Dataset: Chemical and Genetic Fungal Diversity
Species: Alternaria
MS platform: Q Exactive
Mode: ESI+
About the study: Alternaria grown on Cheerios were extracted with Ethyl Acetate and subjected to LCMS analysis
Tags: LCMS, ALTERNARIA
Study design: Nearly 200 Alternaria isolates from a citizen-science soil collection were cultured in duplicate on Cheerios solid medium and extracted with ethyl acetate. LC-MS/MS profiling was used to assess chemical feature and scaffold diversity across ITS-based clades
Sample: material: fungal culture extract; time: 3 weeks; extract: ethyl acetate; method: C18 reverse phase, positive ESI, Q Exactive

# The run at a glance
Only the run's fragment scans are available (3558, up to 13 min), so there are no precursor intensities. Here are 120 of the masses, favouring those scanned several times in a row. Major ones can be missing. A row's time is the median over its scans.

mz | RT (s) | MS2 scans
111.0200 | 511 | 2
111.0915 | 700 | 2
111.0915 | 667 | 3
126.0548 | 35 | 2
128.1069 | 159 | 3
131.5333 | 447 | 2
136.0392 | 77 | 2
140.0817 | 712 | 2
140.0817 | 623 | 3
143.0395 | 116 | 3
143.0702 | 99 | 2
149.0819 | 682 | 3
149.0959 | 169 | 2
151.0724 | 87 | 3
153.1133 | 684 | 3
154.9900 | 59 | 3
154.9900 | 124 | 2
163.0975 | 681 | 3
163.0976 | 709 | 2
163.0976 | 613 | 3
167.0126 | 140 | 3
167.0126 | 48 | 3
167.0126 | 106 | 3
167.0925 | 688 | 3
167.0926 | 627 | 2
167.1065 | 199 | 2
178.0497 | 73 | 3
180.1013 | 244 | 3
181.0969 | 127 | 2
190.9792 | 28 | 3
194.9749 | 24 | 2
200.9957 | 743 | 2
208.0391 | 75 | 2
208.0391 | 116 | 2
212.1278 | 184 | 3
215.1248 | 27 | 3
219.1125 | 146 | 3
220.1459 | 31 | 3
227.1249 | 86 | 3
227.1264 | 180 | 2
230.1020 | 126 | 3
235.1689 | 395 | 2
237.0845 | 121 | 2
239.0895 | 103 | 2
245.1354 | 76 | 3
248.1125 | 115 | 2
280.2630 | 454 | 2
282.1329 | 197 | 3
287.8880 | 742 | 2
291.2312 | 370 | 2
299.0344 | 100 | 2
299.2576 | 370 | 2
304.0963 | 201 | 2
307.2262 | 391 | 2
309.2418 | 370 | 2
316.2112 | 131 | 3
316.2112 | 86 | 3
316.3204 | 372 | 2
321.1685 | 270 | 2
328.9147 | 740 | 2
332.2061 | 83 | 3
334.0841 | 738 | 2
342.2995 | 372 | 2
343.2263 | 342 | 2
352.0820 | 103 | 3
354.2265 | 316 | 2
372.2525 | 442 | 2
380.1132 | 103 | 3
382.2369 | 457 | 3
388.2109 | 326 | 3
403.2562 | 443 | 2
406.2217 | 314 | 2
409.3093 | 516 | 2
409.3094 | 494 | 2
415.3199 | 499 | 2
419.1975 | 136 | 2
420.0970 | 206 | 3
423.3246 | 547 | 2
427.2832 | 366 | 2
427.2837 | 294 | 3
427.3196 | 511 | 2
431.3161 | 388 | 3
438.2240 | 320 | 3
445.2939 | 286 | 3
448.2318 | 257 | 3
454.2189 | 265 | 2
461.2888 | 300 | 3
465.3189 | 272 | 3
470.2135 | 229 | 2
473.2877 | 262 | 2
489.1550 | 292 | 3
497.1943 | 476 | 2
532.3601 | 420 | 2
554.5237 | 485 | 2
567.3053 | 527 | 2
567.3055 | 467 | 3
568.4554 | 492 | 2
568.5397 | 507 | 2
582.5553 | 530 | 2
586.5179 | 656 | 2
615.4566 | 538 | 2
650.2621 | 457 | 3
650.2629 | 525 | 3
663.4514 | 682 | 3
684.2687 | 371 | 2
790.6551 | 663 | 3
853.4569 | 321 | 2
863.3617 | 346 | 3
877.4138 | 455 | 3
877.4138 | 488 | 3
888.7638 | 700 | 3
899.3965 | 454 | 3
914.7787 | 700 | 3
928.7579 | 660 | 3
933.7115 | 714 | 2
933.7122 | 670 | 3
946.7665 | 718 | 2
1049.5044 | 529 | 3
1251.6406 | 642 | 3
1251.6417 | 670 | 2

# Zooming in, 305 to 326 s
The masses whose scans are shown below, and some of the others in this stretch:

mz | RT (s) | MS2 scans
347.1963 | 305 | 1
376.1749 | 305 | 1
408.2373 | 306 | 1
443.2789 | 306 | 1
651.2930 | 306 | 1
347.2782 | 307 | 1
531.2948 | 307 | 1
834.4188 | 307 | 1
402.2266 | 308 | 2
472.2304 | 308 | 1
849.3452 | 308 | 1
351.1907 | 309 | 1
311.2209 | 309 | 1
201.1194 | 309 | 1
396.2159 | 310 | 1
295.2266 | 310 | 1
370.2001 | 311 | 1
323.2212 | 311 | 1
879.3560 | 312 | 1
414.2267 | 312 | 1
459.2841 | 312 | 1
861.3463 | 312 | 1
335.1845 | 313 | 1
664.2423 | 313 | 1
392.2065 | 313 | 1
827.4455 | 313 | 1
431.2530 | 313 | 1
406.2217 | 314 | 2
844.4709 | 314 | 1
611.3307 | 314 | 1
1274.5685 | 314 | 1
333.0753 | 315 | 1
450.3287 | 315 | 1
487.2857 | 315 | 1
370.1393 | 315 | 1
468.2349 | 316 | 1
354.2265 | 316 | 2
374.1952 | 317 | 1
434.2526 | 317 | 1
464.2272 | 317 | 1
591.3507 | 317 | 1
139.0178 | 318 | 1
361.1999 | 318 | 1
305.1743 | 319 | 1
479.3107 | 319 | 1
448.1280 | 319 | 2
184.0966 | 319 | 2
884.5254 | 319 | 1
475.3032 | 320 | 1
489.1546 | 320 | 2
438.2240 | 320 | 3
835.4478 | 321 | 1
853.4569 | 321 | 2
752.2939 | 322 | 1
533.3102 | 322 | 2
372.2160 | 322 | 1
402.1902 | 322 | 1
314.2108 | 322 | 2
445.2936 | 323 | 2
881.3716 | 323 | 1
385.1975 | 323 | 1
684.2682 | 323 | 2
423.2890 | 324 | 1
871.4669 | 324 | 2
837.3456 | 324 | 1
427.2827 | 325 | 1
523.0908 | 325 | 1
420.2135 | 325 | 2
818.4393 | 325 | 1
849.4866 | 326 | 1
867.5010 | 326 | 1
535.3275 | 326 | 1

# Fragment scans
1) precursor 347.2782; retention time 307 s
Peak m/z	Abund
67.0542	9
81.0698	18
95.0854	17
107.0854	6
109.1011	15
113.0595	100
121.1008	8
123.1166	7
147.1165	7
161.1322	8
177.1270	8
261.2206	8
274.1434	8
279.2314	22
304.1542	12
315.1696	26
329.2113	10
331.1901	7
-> Likely formula C19H38O5 ([M+H]+, ion C19H39O5+). (p = 0.93). Likely class: Fatty Acyls.
Fragment ions: 67.0542: C5H7+; 81.0698: C6H9+; 95.0854: C7H11+; 107.0854: C8H11+; 109.1011: C8H13+; 113.0595: C6H9O2+; 121.1008: C9H13+; 123.1166: C9H15+; 147.1165: C11H15+; 161.1322: C12H17+; 177.1270: C12H17O+; 261.2206: C18H29O+; 279.2314: C18H31O2+

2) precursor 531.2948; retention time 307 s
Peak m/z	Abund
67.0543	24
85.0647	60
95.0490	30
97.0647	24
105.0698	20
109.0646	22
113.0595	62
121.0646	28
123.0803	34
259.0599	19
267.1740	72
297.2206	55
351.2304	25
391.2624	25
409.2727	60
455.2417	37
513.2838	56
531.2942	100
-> The ion is C30H43O8+. (p = 0.98).
Fragment ions: 67.0543: C5H7+; 85.0647: C5H9O+; 95.0490: C6H7O+; 97.0647: C6H9O+; 105.0698: C8H9+; 109.0646: C7H9O+; 113.0595: C6H9O2+; 121.0646: C8H9O+; 123.0803: C8H11O+; 259.0599: C14H11O5+; 267.1740: C19H23O+; 297.2206: C21H29O+; 351.2304: C24H31O2+; 391.2624: C27H35O2+; 409.2727: C27H37O3+; 455.2417: C27H35O6+ (C3H8O2 lost); 513.2838: C30H41O7+ (H2O lost); 531.2942: C30H43O8+ precursor

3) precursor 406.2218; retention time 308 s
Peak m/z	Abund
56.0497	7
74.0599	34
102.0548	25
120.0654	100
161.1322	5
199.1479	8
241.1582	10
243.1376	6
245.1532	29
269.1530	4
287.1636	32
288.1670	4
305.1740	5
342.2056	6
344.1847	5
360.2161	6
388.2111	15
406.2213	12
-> Likely formula C22H31NO6 ([M+H]+, ion C22H32NO6+). (p = 0.78).
Fragment ions: 56.0497: C3H6N+; 74.0599: C3H8NO+; 102.0548: C4H8NO2+; 120.0654: C4H10NO3+; 161.1322: C12H17+; 199.1479: C15H19+; 241.1582: C17H21O+; 243.1376: C16H19O2+; 245.1532: C16H21O2+; 287.1636: C18H23O3+; 305.1740: C18H25O4+; 342.2056: C21H28NO3+ (CH2O2 + H2O lost); 344.1847: C20H26NO4+ (C2H6O2 lost); 360.2161: C21H30NO4+ (CH2O2 lost); 388.2111: C22H30NO5+ (H2O lost); 406.2213: C22H32NO6+ precursor

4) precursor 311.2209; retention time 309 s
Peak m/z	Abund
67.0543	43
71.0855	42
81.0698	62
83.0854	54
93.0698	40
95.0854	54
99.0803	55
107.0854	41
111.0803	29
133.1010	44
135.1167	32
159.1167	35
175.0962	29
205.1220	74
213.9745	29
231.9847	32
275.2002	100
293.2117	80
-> The ion is C18H31O4+. (p = 1.00).
Fragment ions: 67.0543: C5H7+; 71.0855: C5H11+; 81.0698: C6H9+; 83.0854: C6H11+; 93.0698: C7H9+; 95.0854: C7H11+; 99.0803: C6H11O+; 107.0854: C8H11+; 111.0803: C7H11O+; 133.1010: C10H13+; 135.1167: C10H15+; 159.1167: C12H15+; 175.0962: C8H15O4+; 275.2002: C18H27O2+ (2 H2O lost); 293.2117: C18H29O3+ (H2O lost)

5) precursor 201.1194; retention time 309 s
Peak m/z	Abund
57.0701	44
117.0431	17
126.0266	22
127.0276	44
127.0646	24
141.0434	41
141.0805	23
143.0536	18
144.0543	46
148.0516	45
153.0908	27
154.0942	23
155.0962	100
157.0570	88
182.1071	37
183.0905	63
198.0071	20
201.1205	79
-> Fragments with one fitting formula: 57.0701 C4H9+.

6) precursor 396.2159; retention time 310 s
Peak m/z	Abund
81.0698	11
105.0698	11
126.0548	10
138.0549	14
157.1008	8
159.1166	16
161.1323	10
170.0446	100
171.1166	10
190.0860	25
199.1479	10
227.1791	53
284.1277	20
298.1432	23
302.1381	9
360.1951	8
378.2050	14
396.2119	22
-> The ion is C24H30NO4+. (p = 0.97).
Fragment ions: 81.0698: C6H9+; 105.0698: C8H9+; 126.0548: C6H8NO2+; 138.0549: C7H8NO2+; 157.1008: C12H13+; 159.1166: C12H15+; 161.1323: C12H17+; 170.0446: C7H8NO4+; 171.1166: C13H15+; 190.0860: C11H12NO2+; 199.1479: C15H19+; 227.1791: C17H23+; 284.1277: C17H18NO3+; 298.1432: C18H20NO3+ (C6H10O lost); 302.1381: C17H20NO4+ (C7H10 lost); 360.1951: C24H26NO2+ (2 H2O lost); 378.2050: C24H28NO3+ (H2O lost); 396.2119: C24H30NO4+ precursor

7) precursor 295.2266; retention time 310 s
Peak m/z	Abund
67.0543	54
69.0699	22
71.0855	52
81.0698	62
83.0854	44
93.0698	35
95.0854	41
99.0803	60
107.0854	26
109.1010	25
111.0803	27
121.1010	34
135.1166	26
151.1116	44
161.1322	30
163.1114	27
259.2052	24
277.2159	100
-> Likely formula C18H30O3 ([M+H]+, ion C18H31O3+). (p = 0.99).
Fragment ions: 67.0543: C5H7+; 69.0699: C5H9+; 71.0855: C5H11+; 81.0698: C6H9+; 83.0854: C6H11+; 93.0698: C7H9+; 95.0854: C7H11+; 99.0803: C6H11O+; 107.0854: C8H11+; 109.1010: C8H13+; 111.0803: C7H11O+; 121.1010: C9H13+; 135.1166: C10H15+; 151.1116: C10H15O+; 161.1322: C12H17+; 163.1114: C11H15O+; 259.2052: C18H27O+ (2 H2O lost); 277.2159: C18H29O2+ (H2O lost)

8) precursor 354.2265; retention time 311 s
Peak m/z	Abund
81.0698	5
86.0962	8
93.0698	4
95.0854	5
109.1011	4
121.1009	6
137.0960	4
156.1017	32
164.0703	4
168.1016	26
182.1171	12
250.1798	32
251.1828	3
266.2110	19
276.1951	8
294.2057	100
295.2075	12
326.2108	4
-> Likely formula C19H31NO5 ([M+H]+, ion C19H32NO5+). (p = 0.93).
Fragment ions: 81.0698: C6H9+; 86.0962: C5H12N+; 93.0698: C7H9+; 95.0854: C7H11+; 121.1009: C9H13+; 156.1017: C8H14NO2+; 168.1016: C9H14NO2+; 182.1171: C10H16NO2+; 250.1798: C15H24NO2+; 266.2110: C16H28NO2+ (C3H4O3 lost); 276.1951: C17H26NO2+ (C2H6O3 lost); 294.2057: C17H28NO3+ (C2H4O2 lost)

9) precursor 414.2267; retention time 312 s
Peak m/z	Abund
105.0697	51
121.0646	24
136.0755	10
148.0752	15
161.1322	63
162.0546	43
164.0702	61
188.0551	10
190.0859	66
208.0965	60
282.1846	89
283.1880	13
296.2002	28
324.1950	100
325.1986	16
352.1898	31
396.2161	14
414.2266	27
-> The ion is C24H32NO5+. (p = 0.99).
Fragment ions: 105.0697: C8H9+; 121.0646: C8H9O+; 136.0755: C8H10NO+; 148.0752: C9H10NO+; 161.1322: C12H17+; 162.0546: C9H8NO2+; 164.0702: C9H10NO2+; 188.0551: C7H10NO5+; 190.0859: C11H12NO2+; 208.0965: C11H14NO3+; 282.1846: C19H24NO+; 296.2002: C20H26NO+; 324.1950: C21H26NO2+ (C3H6O3 lost); 352.1898: C22H26NO3+ (C2H6O2 lost); 396.2161: C24H30NO4+ (H2O lost); 414.2266: C24H32NO5+ precursor

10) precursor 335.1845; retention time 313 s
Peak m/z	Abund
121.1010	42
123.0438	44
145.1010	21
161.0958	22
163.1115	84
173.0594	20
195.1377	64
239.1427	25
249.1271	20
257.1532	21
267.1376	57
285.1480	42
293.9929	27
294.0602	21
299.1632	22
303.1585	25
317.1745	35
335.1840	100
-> The ion is C19H27O5+. (p = 1.00).
Fragment ions: 121.1010: C9H13+; 123.0438: C7H7O2+; 145.1010: C11H13+; 161.0958: C11H13O+; 163.1115: C11H15O+; 173.0594: C11H9O2+; 195.1377: C12H19O2+; 239.1427: C17H19O+; 249.1271: C18H17O+; 257.1532: C17H21O2+ (C2H6O3 lost); 267.1376: C18H19O2+; 285.1480: C18H21O3+; 299.1632: C19H23O3+ (2 H2O lost); 303.1585: C18H23O4+ (CH4O lost); 317.1745: C19H25O4+ (H2O lost); 335.1840: C19H27O5+ precursor

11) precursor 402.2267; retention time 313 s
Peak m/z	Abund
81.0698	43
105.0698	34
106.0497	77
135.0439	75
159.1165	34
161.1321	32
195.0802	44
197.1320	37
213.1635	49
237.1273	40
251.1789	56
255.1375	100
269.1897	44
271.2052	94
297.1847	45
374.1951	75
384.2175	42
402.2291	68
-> The ion is C23H32NO5+. (p = 0.94).
Fragment ions: 81.0698: C6H9+; 105.0698: C8H9+; 106.0497: C3H8NO3+; 135.0439: C8H7O2+; 159.1165: C12H15+; 161.1321: C12H17+; 195.0802: C14H11O+; 197.1320: C15H17+; 213.1635: C16H21+; 237.1273: C17H17O+; 251.1789: C19H23+; 255.1375: C17H19O2+; 269.1897: C19H25O+; 271.2052: C19H27O+; 297.1847: C20H25O2+; 374.1951: C21H28NO5+ (C2H4 lost); 384.2175: C23H30NO4+ (H2O lost); 402.2291: C23H32NO5+ precursor

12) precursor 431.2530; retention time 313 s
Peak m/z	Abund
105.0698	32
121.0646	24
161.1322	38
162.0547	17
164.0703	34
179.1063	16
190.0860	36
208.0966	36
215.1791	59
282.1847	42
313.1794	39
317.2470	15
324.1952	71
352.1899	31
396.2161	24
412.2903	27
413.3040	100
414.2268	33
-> Likely formula C24H31NO5 ([M+NH4]+, ion C24H35N2O5+). (p = 0.80).
Fragment ions: 105.0698: C8H9+; 121.0646: C8H9O+; 161.1322: C12H17+; 162.0547: C9H8NO2+; 164.0703: C9H10NO2+; 179.1063: C11H15O2+; 190.0860: C11H12NO2+; 208.0966: C11H14NO3+; 215.1791: C16H23+; 282.1847: C19H24NO+; 313.1794: C20H25O3+; 317.2470: C21H33O2+; 324.1952: C21H26NO2+; 352.1899: C22H26NO3+; 396.2161: C24H30NO4+ (H2O + NH3 lost); 414.2268: C24H32NO5+ (NH3 lost)

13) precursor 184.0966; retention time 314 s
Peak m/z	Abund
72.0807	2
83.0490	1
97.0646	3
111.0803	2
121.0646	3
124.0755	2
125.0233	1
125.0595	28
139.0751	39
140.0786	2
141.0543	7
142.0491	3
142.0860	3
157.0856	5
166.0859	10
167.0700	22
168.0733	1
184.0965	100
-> Likely formula C9H13NO3 ([M+H]+, ion C9H14NO3+). (p = 0.93).
Ranked candidates for C9H13NO3 [M+H]+: 3-Aipta, CC(=O)C1=C(O)C(C(C)C)NC1=O (15%); something else (85%)
Fragment ions: 72.0807: C4H10N+; 97.0646: C6H9O+ (C3H5NO2 lost); 111.0803: C7H11O+ (C2H3NO2 lost); 121.0646: C8H9O+ (CH5NO2 lost); 124.0755: C7H10NO+ (C2H4O2 lost); 125.0595: C7H9O2+ (C2H5NO lost); 139.0751: C8H11O2+ (CH3NO lost); 141.0543: C7H9O3+ (C2H5N lost); 142.0491: C6H8NO3+ (C3H6 lost); 142.0860: C7H12NO2+ (C2H2O lost); 157.0856: C8H13O3+ (HCN lost); 166.0859: C9H12NO2+ (H2O lost); 167.0700: C9H11O3+ (NH3 lost); 184.0965: C9H14NO3+ precursor

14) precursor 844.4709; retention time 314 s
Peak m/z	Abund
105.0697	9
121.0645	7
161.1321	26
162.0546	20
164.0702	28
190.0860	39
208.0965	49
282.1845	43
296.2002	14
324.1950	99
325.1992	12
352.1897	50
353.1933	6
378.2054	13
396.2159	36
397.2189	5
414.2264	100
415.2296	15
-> Ion formula probably C48H66N3O10+. This ion alone may not settle the call. (p = 0.62).
Fragment ions: 105.0697: C8H9+; 121.0645: C8H9O+; 161.1321: C12H17+; 162.0546: C9H8NO2+; 164.0702: C9H10NO2+; 190.0860: C11H12NO2+; 208.0965: C11H14NO3+; 282.1845: C19H24NO+; 296.2002: C20H26NO+; 324.1950: C21H26NO2+; 352.1897: C22H26NO3+; 378.2054: C24H28NO3+; 396.2159: C24H30NO4+; 414.2264: C24H32NO5+

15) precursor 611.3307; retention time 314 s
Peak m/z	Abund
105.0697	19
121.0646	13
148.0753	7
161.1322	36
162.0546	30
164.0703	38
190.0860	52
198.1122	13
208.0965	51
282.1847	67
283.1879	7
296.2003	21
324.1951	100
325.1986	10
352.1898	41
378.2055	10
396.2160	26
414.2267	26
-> Fragments with one fitting formula: 161.1322 C12H17+, 121.0646 C8H9O+, 105.0697 C8H9+. Ranked ion formulas (unconfirmed): C34H47N2O8+, score 0.14.

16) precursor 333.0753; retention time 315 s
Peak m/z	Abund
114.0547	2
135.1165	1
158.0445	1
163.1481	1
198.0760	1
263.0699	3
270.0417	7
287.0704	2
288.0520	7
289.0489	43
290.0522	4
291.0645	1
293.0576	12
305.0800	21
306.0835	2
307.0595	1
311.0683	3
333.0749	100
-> Ion formula probably C20H13O5+. A better scan would help confirm this. (p = 0.83).
Ranked candidates for C20H12O5 [M+H]+: Truncatone C, O=C1CCC(O)=c2c1c1c3ccc(O)c4c(O)ccc(c-1cc2=O)c34 (12%); 1,4,9-trihydroxy-1,2-dihydroperylene-3,10-dione, O=c1ccc2c3c(c4ccc(O)c5c(=O)ccc2c45)C(O)CC(O)=c13 (7%); O=C1CC2(O)C(=C3C=CC(=O)c4c(O)ccc2c43)c2cccc(O)c21 (3%); something else (78%)
Fragment ions: 263.0699: C17H11O3+ (C3H2O2 lost); 287.0704: C19H11O3+ (CH2O2 lost); 305.0800: C19H13O4+ (CO lost); 333.0749: C20H13O5+ precursor

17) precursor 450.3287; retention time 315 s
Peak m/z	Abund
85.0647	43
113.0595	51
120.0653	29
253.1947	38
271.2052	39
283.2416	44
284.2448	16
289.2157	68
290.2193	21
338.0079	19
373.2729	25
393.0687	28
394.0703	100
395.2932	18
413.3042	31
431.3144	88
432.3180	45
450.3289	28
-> Likely formula C27H44O5 ([M+H]+, ion C27H45O5+). The selected precursor is its M+1 isotope peak. (p = 0.76)

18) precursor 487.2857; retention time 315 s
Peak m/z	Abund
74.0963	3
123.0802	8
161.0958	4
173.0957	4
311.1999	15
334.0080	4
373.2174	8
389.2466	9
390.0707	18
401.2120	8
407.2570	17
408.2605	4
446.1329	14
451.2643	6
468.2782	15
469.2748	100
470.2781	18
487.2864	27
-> Mass differences fit H2O to 469.2748. Fragments with one fitting formula: 123.0802 C8H11O+.

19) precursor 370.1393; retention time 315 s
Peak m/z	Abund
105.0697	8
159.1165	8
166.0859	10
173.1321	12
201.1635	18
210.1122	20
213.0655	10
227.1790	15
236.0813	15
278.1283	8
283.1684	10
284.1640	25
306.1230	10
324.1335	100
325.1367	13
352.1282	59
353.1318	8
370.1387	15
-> Likely formula C19H19N3O5 ([M+H]+, ion C19H20N3O5+). (p = 0.95).
Fragment ions: 105.0697: C8H9+; 159.1165: C12H15+; 166.0859: C9H12NO2+; 173.1321: C13H17+; 210.1122: C11H16NO3+; 213.0655: C12H9N2O2+; 236.0813: C14H10N3O+; 278.1283: C17H16N3O+ (C2H4O4 lost); 306.1230: C18H16N3O2+ (CH2O2 + H2O lost); 324.1335: C18H18N3O3+ (CH2O2 lost); 352.1282: C19H18N3O4+ (H2O lost); 370.1387: C19H20N3O5+ precursor

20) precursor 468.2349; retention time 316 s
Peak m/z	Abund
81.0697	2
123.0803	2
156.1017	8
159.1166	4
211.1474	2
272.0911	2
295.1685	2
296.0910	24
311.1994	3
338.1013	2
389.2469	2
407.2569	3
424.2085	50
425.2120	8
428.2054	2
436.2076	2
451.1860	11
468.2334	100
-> Ion formula probably C25H35NNaO6+. (p = 0.63).
Fragment ions: 123.0803: C8H11O+; 156.1017: C8H14NO2+; 159.1166: C12H15+; 211.1474: C16H19+; 272.0911: C15H14NO4+; 295.1685: C20H23O2+; 311.1994: C21H27O2+; 424.2085: C23H31NNaO5+ (C2H4O lost); 436.2076: C24H31NNaO5+ (CH4O lost); 468.2334: C25H35NNaO6+ precursor

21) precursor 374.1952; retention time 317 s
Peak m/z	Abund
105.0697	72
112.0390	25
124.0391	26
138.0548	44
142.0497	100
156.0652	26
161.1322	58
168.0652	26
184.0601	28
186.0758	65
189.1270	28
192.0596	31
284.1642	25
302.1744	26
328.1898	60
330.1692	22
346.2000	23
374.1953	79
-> The ion is C21H28NO5+. (p = 0.99).
Fragment ions: 105.0697: C8H9+; 112.0390: C5H6NO2+; 124.0391: C6H6NO2+; 138.0548: C7H8NO2+; 142.0497: C6H8NO3+; 156.0652: C7H10NO3+; 161.1322: C12H17+; 168.0652: C8H10NO3+; 184.0601: C8H10NO4+; 186.0758: C8H12NO4+; 189.1270: C13H17O+; 284.1642: C18H22NO2+ (C3H6O3 lost); 302.1744: C18H24NO3+ (C3H4O2 lost); 328.1898: C20H26NO3+ (CH2O2 lost); 330.1692: C19H24NO4+ (C2H4O lost); 346.2000: C20H28NO4+ (CO lost); 374.1953: C21H28NO5+ precursor

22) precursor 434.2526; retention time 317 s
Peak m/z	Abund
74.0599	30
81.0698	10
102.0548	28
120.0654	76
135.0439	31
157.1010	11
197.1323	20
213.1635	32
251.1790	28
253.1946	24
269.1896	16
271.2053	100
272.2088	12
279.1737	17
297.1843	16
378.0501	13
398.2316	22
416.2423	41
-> Likely formula C24H35NO6 ([M+H]+, ion C24H36NO6+). (p = 0.89).
Fragment ions: 74.0599: C3H8NO+; 81.0698: C6H9+; 102.0548: C4H8NO2+; 120.0654: C4H10NO3+; 135.0439: C8H7O2+; 157.1010: C12H13+; 197.1323: C15H17+; 213.1635: C16H21+; 251.1790: C19H23+; 253.1946: C19H25+; 269.1896: C19H25O+; 271.2053: C19H27O+; 297.1843: C20H25O2+; 398.2316: C24H32NO4+ (2 H2O lost); 416.2423: C24H34NO5+ (H2O lost)

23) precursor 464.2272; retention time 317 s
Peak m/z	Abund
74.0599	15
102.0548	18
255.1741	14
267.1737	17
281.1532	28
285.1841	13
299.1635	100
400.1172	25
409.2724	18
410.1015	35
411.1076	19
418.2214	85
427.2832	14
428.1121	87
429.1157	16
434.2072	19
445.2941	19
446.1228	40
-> Ion formula probably C24H34NO8+. This ion alone may not settle the call. (p = 0.61).
Fragment ions: 74.0599: C3H8NO+; 102.0548: C4H8NO2+; 255.1741: C18H23O+; 267.1737: C19H23O+; 281.1532: C19H21O2+; 285.1841: C19H25O2+; 299.1635: C19H23O3+; 418.2214: C23H32NO6+ (CH2O2 lost)

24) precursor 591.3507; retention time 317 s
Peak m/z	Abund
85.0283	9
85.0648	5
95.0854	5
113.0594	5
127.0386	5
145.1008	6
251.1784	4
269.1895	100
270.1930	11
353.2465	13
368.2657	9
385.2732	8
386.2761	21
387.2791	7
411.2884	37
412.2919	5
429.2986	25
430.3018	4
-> Likely formula C33H50O9 ([M+H]+, ion C33H51O9+). (p = 0.98).
Fragment ions: 85.0283: C4H5O2+; 85.0648: C5H9O+; 95.0854: C7H11+; 113.0594: C6H9O2+; 127.0386: C6H7O3+; 145.1008: C11H13+; 251.1784: C19H23+; 269.1895: C19H25O+; 353.2465: C24H33O2+; 385.2732: C25H37O3+; 411.2884: C27H39O3+; 429.2986: C27H41O4+

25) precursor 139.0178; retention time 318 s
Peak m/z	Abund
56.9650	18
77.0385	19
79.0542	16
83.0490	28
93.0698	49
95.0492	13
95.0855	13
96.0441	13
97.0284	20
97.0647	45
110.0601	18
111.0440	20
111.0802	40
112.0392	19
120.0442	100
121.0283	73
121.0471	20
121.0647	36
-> Reads as calcium adduct ion (CaC4H7N2O+). A better scan would help confirm this. (p = 0.77)

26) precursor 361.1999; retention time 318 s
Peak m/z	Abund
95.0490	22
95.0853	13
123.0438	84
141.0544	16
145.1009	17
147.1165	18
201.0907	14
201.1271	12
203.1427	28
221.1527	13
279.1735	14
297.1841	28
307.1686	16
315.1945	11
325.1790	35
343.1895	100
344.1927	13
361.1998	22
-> The ion is C21H29O5+. (p = 1.00).
Fragment ions: 95.0490: C6H7O+; 95.0853: C7H11+; 123.0438: C7H7O2+; 141.0544: C7H9O3+; 145.1009: C11H13+; 147.1165: C11H15+; 201.0907: C13H13O2+; 201.1271: C14H17O+; 203.1427: C14H19O+; 221.1527: C14H21O2+; 279.1735: C20H23O+; 297.1841: C20H25O2+ (CH2O2 + H2O lost); 307.1686: C21H23O2+ (3 H2O lost); 315.1945: C20H27O3+ (CH2O2 lost); 325.1790: C21H25O3+ (2 H2O lost); 343.1895: C21H27O4+ (H2O lost); 361.1998: C21H29O5+ precursor

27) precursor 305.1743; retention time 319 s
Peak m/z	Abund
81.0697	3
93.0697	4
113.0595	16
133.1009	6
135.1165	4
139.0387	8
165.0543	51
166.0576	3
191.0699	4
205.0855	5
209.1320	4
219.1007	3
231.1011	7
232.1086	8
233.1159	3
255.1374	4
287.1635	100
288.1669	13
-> The ion is C18H25O4+. (p = 1.00).
Fragment ions: 113.0595: C6H9O2+; 133.1009: C10H13+; 139.0387: C7H7O3+; 165.0543: C9H9O3+; 205.0855: C12H13O3+; 231.1011: C14H15O3+ (C4H10O lost); 287.1635: C18H23O3+ (H2O lost)

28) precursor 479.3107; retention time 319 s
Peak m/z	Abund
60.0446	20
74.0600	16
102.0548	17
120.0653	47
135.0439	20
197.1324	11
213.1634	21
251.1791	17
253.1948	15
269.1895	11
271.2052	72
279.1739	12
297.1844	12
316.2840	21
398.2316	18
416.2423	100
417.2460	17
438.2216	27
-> Ranked ion formulas (unconfirmed): C26H43N2O6+, score 0.62. Assuming C26H43N2O6+: assigned product ions: 416.2423 C24H34NO5+, 398.2316 C24H32NO4+, 316.2840 C18H38NO3+, 271.2052 C19H27O+, 269.1895 C19H25O+, 253.1948 C19H25+, 251.1791 C19H23+, 213.1634 C16H21+, 197.1324 C15H17+, 135.0439 C8H7O2+, 120.0653 C4H10NO3+, 102.0548 C4H8NO2+, 74.0600 C3H8NO+, 60.0446 C2H6NO+.

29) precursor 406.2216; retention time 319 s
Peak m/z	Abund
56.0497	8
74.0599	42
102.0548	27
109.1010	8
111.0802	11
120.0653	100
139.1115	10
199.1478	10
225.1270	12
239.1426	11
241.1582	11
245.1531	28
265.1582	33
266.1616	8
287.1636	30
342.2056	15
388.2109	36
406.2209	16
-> Likely formula C22H31NO6 ([M+H]+, ion C22H32NO6+). (p = 0.75).
Fragment ions: 56.0497: C3H6N+; 74.0599: C3H8NO+; 102.0548: C4H8NO2+; 109.1010: C8H13+; 111.0802: C7H11O+; 120.0653: C4H10NO3+; 139.1115: C9H15O+; 199.1478: C15H19+; 225.1270: C16H17O+; 239.1426: C17H19O+; 241.1582: C17H21O+; 245.1531: C16H21O2+; 265.1582: C19H21O+; 287.1636: C18H23O3+; 342.2056: C21H28NO3+ (CH2O2 + H2O lost); 388.2109: C22H30NO5+ (H2O lost); 406.2209: C22H32NO6+ precursor

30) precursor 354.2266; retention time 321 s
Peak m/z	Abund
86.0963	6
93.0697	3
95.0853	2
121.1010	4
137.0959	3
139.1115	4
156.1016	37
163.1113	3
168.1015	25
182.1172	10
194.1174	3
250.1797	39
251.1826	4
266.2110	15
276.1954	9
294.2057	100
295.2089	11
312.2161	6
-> Likely formula C19H31NO5 ([M+H]+, ion C19H32NO5+). (p = 0.94).
Fragment ions: 86.0963: C5H12N+; 121.1010: C9H13+; 156.1016: C8H14NO2+; 168.1015: C9H14NO2+; 182.1172: C10H16NO2+; 250.1797: C15H24NO2+; 266.2110: C16H28NO2+ (C3H4O3 lost); 276.1954: C17H26NO2+ (C2H6O3 lost); 294.2057: C17H28NO3+ (C2H4O2 lost); 312.2161: C17H30NO4+ (C2H2O lost)

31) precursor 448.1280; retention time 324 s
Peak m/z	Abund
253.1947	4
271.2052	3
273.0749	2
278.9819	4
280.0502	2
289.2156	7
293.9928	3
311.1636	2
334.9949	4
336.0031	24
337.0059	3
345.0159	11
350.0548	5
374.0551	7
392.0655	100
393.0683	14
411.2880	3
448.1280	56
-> Likely metal adduct ion. (p = 0.50)

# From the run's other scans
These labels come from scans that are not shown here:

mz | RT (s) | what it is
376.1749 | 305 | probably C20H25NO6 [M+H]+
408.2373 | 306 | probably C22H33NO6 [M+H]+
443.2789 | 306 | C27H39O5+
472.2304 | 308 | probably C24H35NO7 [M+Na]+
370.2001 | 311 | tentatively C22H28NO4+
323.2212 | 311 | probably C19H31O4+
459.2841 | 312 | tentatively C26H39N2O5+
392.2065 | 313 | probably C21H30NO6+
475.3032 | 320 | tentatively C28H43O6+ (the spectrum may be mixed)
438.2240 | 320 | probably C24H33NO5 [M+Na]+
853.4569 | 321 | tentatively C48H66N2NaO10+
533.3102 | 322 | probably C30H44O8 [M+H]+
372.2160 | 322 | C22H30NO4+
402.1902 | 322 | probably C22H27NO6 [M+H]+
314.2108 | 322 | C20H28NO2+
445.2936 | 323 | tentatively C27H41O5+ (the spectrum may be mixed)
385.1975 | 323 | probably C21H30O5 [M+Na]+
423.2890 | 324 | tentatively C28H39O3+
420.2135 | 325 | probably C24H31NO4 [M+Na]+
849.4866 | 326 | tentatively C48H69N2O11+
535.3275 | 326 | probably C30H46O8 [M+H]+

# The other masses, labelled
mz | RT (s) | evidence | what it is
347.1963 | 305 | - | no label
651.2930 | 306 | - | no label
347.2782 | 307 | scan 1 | probably C19H38O5 [M+H]+
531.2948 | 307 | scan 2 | C30H43O8+
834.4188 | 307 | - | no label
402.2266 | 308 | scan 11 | C23H32NO5+
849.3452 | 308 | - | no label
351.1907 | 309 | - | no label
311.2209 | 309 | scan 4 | C18H31O4+
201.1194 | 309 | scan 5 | no label
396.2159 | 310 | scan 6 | C24H30NO4+
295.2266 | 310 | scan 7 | probably C18H30O3 [M+H]+
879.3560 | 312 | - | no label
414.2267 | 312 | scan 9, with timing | probably [M+H]+ of the molecule that gives 431.2530 (C24H31NO5)
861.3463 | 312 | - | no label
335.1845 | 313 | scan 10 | C19H27O5+
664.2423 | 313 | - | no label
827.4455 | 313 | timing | probably [2M+H]+ of the molecule that gives 431.2530 (C24H31NO5)
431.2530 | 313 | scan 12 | probably C24H31NO5 [M+NH4]+
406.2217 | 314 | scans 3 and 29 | probably C22H31NO6 [M+H]+
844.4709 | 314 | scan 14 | tentatively C48H66N3O10+
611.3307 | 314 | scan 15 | no label
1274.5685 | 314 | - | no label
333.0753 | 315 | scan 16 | tentatively C20H13O5+
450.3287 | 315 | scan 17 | perhaps an isotope peak of C27H45O5+
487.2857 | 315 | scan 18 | no label
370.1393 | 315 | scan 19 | probably C19H19N3O5 [M+H]+
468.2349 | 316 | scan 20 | tentatively C25H35NNaO6+
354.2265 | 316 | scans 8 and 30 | probably C19H31NO5 [M+H]+
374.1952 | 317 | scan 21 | C21H28NO5+
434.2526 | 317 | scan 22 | probably C24H35NO6 [M+H]+
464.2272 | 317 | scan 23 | tentatively C24H34NO8+
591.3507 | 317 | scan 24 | probably C33H50O9 [M+H]+
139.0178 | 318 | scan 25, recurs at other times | probably a calcium adduct ion (perhaps background, or a peak's tail)
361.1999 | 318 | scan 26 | C21H29O5+
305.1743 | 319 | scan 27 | C18H25O4+
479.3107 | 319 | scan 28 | no label
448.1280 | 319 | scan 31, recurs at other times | probably a metal adduct ion (perhaps background, or a peak's tail)
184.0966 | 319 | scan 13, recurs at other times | probably C9H13NO3 [M+H]+ (perhaps background, or a peak's tail)
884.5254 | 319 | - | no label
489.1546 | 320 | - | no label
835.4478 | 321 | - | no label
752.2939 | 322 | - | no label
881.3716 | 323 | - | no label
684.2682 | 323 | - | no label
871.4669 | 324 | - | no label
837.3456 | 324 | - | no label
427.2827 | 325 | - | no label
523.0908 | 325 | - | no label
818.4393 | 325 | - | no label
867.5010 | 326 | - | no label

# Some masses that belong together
- At 313 s, 3 masses probably come from one molecule, C24H31NO5: 431.2530 [M+NH4]+, 414.2267 [M+H]+ and 827.4455 [2M+H]+.